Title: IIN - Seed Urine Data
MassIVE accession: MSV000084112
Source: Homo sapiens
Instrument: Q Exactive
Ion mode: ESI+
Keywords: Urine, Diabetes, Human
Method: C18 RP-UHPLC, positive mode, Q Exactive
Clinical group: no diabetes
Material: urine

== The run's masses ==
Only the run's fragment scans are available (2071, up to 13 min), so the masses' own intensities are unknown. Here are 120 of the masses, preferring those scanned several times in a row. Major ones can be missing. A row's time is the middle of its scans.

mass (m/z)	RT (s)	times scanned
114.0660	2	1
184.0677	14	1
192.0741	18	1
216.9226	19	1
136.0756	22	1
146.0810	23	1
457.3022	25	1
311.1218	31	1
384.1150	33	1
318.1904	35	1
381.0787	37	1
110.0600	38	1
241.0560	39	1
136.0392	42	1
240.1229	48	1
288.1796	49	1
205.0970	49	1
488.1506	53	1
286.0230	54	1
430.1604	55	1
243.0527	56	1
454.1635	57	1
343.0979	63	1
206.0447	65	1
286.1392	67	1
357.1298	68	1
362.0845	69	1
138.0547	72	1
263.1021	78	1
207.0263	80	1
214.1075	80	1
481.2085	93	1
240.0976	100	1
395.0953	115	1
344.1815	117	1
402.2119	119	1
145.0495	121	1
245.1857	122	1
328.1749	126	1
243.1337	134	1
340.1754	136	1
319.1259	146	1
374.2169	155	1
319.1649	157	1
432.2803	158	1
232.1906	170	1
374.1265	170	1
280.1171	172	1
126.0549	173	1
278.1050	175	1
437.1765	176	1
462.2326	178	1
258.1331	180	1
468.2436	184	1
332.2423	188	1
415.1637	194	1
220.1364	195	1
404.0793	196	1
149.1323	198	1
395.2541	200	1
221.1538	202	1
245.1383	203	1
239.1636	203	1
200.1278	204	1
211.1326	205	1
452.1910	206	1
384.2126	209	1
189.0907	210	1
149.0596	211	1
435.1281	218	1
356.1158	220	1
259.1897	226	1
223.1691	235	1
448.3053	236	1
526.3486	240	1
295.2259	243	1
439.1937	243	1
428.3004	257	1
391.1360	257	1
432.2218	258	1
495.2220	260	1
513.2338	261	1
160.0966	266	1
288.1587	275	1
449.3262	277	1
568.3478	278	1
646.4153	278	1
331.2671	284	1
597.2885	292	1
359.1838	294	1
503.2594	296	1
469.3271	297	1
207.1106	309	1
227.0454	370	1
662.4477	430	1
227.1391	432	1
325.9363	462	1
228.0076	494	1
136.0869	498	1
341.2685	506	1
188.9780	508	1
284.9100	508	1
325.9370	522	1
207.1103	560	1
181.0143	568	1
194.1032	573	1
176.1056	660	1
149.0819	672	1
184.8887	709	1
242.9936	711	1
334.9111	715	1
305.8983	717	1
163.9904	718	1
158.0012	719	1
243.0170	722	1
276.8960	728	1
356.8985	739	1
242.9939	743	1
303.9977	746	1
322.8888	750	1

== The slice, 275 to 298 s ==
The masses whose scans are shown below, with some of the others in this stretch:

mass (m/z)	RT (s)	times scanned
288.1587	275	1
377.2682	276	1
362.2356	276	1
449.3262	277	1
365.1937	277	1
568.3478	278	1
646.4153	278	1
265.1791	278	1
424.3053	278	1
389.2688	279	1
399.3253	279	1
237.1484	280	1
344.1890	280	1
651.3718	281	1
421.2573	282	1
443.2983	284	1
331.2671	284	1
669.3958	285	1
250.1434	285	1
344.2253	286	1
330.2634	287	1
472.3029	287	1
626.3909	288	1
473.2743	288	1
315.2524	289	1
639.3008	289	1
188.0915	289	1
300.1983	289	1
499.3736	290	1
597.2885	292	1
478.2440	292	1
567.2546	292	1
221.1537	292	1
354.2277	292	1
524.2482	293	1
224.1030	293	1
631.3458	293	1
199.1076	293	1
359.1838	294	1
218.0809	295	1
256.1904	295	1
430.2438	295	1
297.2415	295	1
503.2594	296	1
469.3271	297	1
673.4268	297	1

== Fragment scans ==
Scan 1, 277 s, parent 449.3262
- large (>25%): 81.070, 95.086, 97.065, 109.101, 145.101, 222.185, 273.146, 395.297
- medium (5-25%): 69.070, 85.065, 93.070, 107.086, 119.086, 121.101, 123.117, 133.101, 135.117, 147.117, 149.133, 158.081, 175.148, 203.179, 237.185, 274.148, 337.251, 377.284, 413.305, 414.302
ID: Precursor loses 2 H2O to 413.305. Small ions: 158.081 C7H12NO3+, 149.133 C11H17+, 147.117 C11H15+, 145.101 C11H13+, 135.117 C10H15+, 133.101 C10H13+, 123.117 C9H15+, 121.101 C9H13+, 119.086 C9H11+, 109.101 C8H13+, 107.086 C8H11+, 97.065 C6H9O+, 95.086 C7H11+, 93.070 C7H9+, 85.065 C5H9O+, 81.070 C6H9+, 69.070 C5H9+.

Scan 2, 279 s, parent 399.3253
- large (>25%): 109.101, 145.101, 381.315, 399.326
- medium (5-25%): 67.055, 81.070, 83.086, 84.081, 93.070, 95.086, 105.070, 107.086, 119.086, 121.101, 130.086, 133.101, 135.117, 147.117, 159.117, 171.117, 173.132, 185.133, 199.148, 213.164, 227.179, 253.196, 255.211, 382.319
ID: Precursor loses H2O to 381.315. Small ions: 173.132 C13H17+, 171.117 C13H15+, 159.117 C12H15+, 147.117 C11H15+, 145.101 C11H13+, 135.117 C10H15+, 133.101 C10H13+, 130.086 C6H12NO2+, 121.101 C9H13+, 119.086 C9H11+, 109.101 C8H13+, 107.086 C8H11+, 105.070 C8H9+, 95.086 C7H11+, 93.070 C7H9+, 84.081 C5H10N+, 83.086 C6H11+, 81.070 C6H9+, 67.055 C5H7+.

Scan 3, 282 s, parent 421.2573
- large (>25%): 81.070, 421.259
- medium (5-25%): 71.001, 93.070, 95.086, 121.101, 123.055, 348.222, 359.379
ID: Ion formula probably C24H37O6+. (p = 0.74).
Chance of each structure for C24H36O6 [M+H]+:
  CCCC(=O)OC1CC2C(C)(C)CCCC2(C)C2CCC3C(=O)OC4OC(O)C12C43, p=20%
  not listed, p=80%
Peak formulas, by exact mass:
  421.259 precursor
  121.101 C9H13+
  95.086 C7H11+
  93.070 C7H9+
  81.070 C6H9+

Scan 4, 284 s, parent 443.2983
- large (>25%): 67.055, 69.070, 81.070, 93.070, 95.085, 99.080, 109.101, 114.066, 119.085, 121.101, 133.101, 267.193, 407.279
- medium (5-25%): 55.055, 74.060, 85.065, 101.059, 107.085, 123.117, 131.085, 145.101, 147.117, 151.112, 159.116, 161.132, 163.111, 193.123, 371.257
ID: Precursor loses 2 H2O to 407.279. Small ions: 161.132 C12H17+, 159.116 C12H15+, 151.112 C10H15O+, 147.117 C11H15+, 145.101 C11H13+, 133.101 C10H13+, 131.085 C10H11+, 123.117 C9H15+, 121.101 C9H13+, 119.085 C9H11+, 114.066 C4H8N3O+, 109.101 C8H13+, 107.085 C8H11+, 101.059 C5H9O2+, 99.080 C6H11O+, 95.085 C7H11+, 93.070 C7H9+, 85.065 C5H9O+, 81.070 C6H9+, 74.060 C3H8NO+, 69.070 C5H9+, 67.055 C5H7+, 55.055 C4H7+.

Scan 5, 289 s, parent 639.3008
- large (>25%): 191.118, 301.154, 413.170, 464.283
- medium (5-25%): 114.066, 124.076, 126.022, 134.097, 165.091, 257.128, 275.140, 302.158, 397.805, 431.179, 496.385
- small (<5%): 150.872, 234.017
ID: Small ions: 165.091 C10H13O2+, 134.097 C9H12N+, 124.076 C7H10NO+, 114.066 C4H8N3O+.

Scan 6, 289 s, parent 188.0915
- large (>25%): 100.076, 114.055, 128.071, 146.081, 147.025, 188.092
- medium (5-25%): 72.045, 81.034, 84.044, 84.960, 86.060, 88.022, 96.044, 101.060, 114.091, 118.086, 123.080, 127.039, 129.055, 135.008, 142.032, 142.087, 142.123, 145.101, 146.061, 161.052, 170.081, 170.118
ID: Ion C8H14NO4+, likely [M+H]+ of C8H13NO4; structure open. (p = 0.79).
Peak formulas, by exact mass:
  188.092 precursor
  170.081 C8H12NO3+
  146.081 C6H12NO3+
  142.087 C7H12NO2+
  129.055 C6H9O3+
  128.071 C6H10NO2+
  127.039 C6H7O3+
  118.086 C5H12NO2+
  114.091 C6H12NO+
  114.055 C5H8NO2+
  101.060 C5H9O2+
  100.076 C5H10NO+
  96.044 C5H6NO+
  86.060 C4H8NO+
  84.044 C4H6NO+
  81.034 C5H5O+
  72.045 C3H6NO+

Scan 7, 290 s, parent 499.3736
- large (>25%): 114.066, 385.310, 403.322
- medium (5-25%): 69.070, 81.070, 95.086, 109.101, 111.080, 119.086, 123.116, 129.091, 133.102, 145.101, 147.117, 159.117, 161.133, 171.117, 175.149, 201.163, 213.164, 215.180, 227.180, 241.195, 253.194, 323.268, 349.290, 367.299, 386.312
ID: Small ions: 171.117 C13H15+, 161.133 C12H17+, 159.117 C12H15+, 147.117 C11H15+, 145.101 C11H13+, 133.102 C10H13+, 129.091 C7H13O2+, 123.116 C9H15+, 119.086 C9H11+, 114.066 C4H8N3O+, 111.080 C7H11O+, 109.101 C8H13+, 95.086 C7H11+, 81.070 C6H9+, 69.070 C5H9+.

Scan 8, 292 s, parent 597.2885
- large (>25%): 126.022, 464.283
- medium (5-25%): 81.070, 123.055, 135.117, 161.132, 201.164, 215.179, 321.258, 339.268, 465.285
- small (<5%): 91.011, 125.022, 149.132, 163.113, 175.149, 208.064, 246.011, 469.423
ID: [M+NH4]+ of C26H45NO9S2; best candidate, uncertain: Taurochenodeoxycholic acid 3-sulfate, CC(CCC(=O)NCCS(=O)(=O)O)C1CCC2C3C(O)CC4CC(OS(=O)(=O)O)CCC4(C)C3CCC12C. A better scan would help confirm this. (p = 0.57).
Chance of each structure for C26H45NO9S2 [M+NH4]+:
  Taurochenodeoxycholic acid 3-sulfate, CC(CCC(=O)NCCS(=O)(=O)O)C1CCC2C3C(O)CC4CC(OS(=O)(=O)O)CCC4(C)C3CCC12C, p=57%
  taurodeoxycholic acid 3-sulfate, CC(CCC(=O)NCCS(=O)(=O)O)C1CCC2C3CCC4CC(OS(=O)(=O)O)CCC4(C)C3CC(O)C12C, p=3%
  not listed, p=40%
Peak formulas, by exact mass:
  464.283 C22H42NO9+
  339.268 C24H35O+
  215.179 C16H23+
  208.064 C7H14NO4S+
  201.164 C15H21+
  175.149 C13H19+
  161.132 C12H17+
  149.132 C11H17+
  135.117 C10H15+
  126.022 C2H8NO3S+
  123.055 C6H7N2O+
  81.070 C6H9+

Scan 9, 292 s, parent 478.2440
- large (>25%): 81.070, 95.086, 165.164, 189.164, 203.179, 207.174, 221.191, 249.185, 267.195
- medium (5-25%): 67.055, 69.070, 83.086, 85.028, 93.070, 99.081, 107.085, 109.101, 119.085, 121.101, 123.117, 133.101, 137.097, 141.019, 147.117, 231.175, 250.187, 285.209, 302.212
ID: Small ions: 165.164 C12H21+, 147.117 C11H15+, 141.019 C6H5O4+, 137.097 C9H13O+, 133.101 C10H13+, 123.117 C9H15+, 121.101 C9H13+, 119.085 C9H11+, 109.101 C8H13+, 107.085 C8H11+, 99.081 C6H11O+, 95.086 C7H11+, 93.070 C7H9+, 85.028 C4H5O2+, 83.086 C6H11+, 81.070 C6H9+, 69.070 C5H9+, 67.055 C5H7+. Candidate ion formulas, none certain: C25H36NO8+ 0.48.

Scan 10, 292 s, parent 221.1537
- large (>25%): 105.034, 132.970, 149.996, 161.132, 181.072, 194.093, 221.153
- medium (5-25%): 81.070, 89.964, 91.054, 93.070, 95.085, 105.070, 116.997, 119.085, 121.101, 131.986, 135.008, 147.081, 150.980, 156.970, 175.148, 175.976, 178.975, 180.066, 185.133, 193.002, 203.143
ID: Ion formula probably C14H21O2+. (p = 0.77).
Peak formulas, by exact mass:
  221.153 precursor
  203.143 C14H19O+
  185.133 C14H17+
  175.148 C13H19+
  161.132 C12H17+
  147.081 C10H11O+
  121.101 C9H13+
  119.085 C9H11+
  105.070 C8H9+
  105.034 C7H5O+
  95.085 C7H11+
  93.070 C7H9+
  91.054 C7H7+
  81.070 C6H9+

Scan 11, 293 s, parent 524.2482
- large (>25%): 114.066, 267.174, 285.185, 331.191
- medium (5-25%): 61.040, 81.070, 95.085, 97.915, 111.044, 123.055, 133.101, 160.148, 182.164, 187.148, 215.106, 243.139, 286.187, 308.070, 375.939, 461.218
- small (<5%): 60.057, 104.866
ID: Ion C26H38NO10+, likely [M+NH4]+ of C26H34O10; structure open. (p = 0.83).
Peak formulas, by exact mass:
  461.218 C25H33O8+
  331.191 C20H27O4+
  285.185 C19H25O2+
  267.174 C19H23O+
  243.139 C16H19O2+
  215.106 C14H15O2+
  187.148 C14H19+
  133.101 C10H13+
  111.044 C6H7O2+
  95.085 C7H11+
  81.070 C6H9+

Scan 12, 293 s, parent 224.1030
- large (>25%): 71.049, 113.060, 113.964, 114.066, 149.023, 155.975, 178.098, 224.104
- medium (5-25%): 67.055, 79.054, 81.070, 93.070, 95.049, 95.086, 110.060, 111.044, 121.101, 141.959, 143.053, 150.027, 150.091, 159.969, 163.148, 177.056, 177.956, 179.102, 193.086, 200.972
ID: Ion formula probably C10H14N3O3+. (p = 0.69).
Peak formulas, by exact mass:
  224.104 precursor
  178.098 C9H12N3O+
  150.091 C9H12NO+
  149.023 C8H5O3+
  121.101 C9H13+
  114.066 C4H8N3O+
  113.060 C6H9O2+
  111.044 C6H7O2+
  110.060 C6H8NO+
  95.086 C7H11+
  95.049 C6H7O+
  93.070 C7H9+
  81.070 C6H9+
  79.054 C6H7+
  71.049 C4H7O+
  67.055 C5H7+

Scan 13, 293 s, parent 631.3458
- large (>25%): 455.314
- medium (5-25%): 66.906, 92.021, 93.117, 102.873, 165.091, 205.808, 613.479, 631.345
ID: Ion C33H52NaO10+, likely [M+Na]+ of C33H52O10; structure open. (p = 0.82). Class: Steroids and steroid derivatives. This ion alone may not settle the call.
Peak formulas, by exact mass:
  631.345 precursor
  455.314 C27H44NaO4+
  165.091 C10H13O2+

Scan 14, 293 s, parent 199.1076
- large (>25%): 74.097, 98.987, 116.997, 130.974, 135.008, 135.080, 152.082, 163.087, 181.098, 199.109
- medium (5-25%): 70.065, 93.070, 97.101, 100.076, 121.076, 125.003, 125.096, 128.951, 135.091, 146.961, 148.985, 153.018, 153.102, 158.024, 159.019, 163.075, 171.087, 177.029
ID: Ion formula probably C9H15N2O3+. A better scan would help confirm this.

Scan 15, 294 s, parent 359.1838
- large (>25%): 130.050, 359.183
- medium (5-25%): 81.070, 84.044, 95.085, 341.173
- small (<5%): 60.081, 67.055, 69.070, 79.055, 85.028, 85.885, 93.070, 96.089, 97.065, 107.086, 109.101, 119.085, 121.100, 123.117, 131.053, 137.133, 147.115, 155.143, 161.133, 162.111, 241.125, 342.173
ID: Ion formula probably C19H28NaO5+. A better scan would help confirm this.

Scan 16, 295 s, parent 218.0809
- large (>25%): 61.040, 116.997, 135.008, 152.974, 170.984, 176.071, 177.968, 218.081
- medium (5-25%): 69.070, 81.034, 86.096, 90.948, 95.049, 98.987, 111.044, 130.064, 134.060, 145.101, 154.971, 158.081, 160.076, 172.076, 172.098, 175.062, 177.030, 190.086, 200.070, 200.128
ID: Ion formula probably C12H12NO3+. The call may need more than this one scan.

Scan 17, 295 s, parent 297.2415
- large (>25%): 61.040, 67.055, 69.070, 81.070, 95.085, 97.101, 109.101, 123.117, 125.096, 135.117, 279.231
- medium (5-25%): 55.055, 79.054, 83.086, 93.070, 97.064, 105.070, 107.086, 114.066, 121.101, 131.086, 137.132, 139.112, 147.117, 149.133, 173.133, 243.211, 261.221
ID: Ion formula probably C18H33O3+. (p = 0.90).
Peak formulas, by exact mass:
  279.231 C18H31O2+
  261.221 C18H29O+
  243.211 C18H27+
  149.133 C11H17+
  147.117 C11H15+
  139.112 C9H15O+
  137.132 C10H17+
  135.117 C10H15+
  131.086 C10H11+
  125.096 C8H13O+
  123.117 C9H15+
  121.101 C9H13+
  109.101 C8H13+
  107.086 C8H11+
  105.070 C8H9+
  97.101 C7H13+
  97.064 C6H9O+
  95.085 C7H11+
  93.070 C7H9+
  83.086 C6H11+
  81.070 C6H9+
  79.054 C6H7+
  69.070 C5H9+
  67.055 C5H7+
  55.055 C4H7+

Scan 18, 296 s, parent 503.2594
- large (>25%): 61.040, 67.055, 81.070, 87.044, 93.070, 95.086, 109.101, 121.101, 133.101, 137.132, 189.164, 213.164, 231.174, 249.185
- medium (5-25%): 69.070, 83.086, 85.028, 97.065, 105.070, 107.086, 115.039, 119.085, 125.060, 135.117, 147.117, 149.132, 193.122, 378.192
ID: Candidate ion formulas, none certain: C23H39N2O10+ 0.65. If C23H39N2O10+: assigned product ions: 378.192 C20H28NO6+, 249.185 C16H25O2+, 231.174 C16H23O+, 213.164 C16H21+, 193.122 C12H17O2+, 189.164 C14H21+, 149.132 C11H17+, 147.117 C11H15+, 137.132 C10H17+, 135.117 C10H15+, 133.101 C10H13+, 125.060 C7H9O2+, 121.101 C9H13+, 119.085 C9H11+, 115.039 C5H7O3+, 109.101 C8H13+, 107.086 C8H11+, 105.070 C8H9+, 97.065 C6H9O+, 95.086 C7H11+, 93.070 C7H9+, 87.044 C4H7O2+, 85.028 C4H5O2+, 83.086 C6H11+, 81.070 C6H9+, 69.070 C5H9+, 67.055 C5H7+.

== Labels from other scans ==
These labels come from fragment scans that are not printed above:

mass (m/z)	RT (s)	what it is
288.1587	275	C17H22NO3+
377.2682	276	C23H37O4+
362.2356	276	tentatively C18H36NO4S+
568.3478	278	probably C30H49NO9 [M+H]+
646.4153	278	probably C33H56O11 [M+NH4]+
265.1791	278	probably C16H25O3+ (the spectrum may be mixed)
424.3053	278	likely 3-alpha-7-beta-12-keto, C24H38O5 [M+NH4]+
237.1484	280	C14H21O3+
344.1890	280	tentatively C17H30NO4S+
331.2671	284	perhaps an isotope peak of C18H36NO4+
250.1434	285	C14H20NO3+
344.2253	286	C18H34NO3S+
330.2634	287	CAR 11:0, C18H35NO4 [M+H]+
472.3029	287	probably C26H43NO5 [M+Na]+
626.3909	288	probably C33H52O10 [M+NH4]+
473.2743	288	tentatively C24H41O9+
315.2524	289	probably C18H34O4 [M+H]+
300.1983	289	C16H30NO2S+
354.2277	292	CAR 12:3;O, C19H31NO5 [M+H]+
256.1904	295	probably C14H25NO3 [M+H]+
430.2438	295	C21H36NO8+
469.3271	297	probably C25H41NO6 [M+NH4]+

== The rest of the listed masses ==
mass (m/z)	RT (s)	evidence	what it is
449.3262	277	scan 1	unknown
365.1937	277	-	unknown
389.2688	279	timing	probably [M+H-H2O]+ of the molecule that gives 424.3053 (likely 3-alpha-7-beta-12-keto)
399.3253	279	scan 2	unknown
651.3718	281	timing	probably [M+Na]+ of the molecule that gives 646.4153 (C33H56O11)
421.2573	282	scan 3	tentatively C24H37O6+
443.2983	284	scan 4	unknown
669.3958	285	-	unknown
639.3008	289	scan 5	unknown
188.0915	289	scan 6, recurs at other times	probably C8H13NO4 [M+H]+ (perhaps background, or a peak's tail)
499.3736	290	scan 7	unknown
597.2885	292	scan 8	tentatively Taurochenodeoxycholic acid 3-sulfate, C26H45NO9S2 [M+NH4]+
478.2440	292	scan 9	unknown
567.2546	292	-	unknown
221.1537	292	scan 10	tentatively C14H21O2+
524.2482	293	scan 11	probably C26H34O10 [M+NH4]+
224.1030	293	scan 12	tentatively C10H14N3O3+
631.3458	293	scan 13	probably C33H52O10 [M+Na]+
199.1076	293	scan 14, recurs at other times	tentatively C9H15N2O3+ (perhaps background, or a peak's tail)
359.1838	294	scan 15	tentatively C19H28NaO5+
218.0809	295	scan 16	tentatively C12H12NO3+
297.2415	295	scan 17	tentatively C18H33O3+
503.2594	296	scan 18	unknown
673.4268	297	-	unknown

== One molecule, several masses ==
- At 278 s, 2 masses probably come from one molecule, C33H56O11: 646.4153 [M+NH4]+ and 651.3718 [M+Na]+.
- At 278 s, 2 masses probably come from one molecule, likely 3-alpha-7-beta-12-keto (C24H38O5): 424.3053 [M+NH4]+ and 389.2688 [M+H-H2O]+.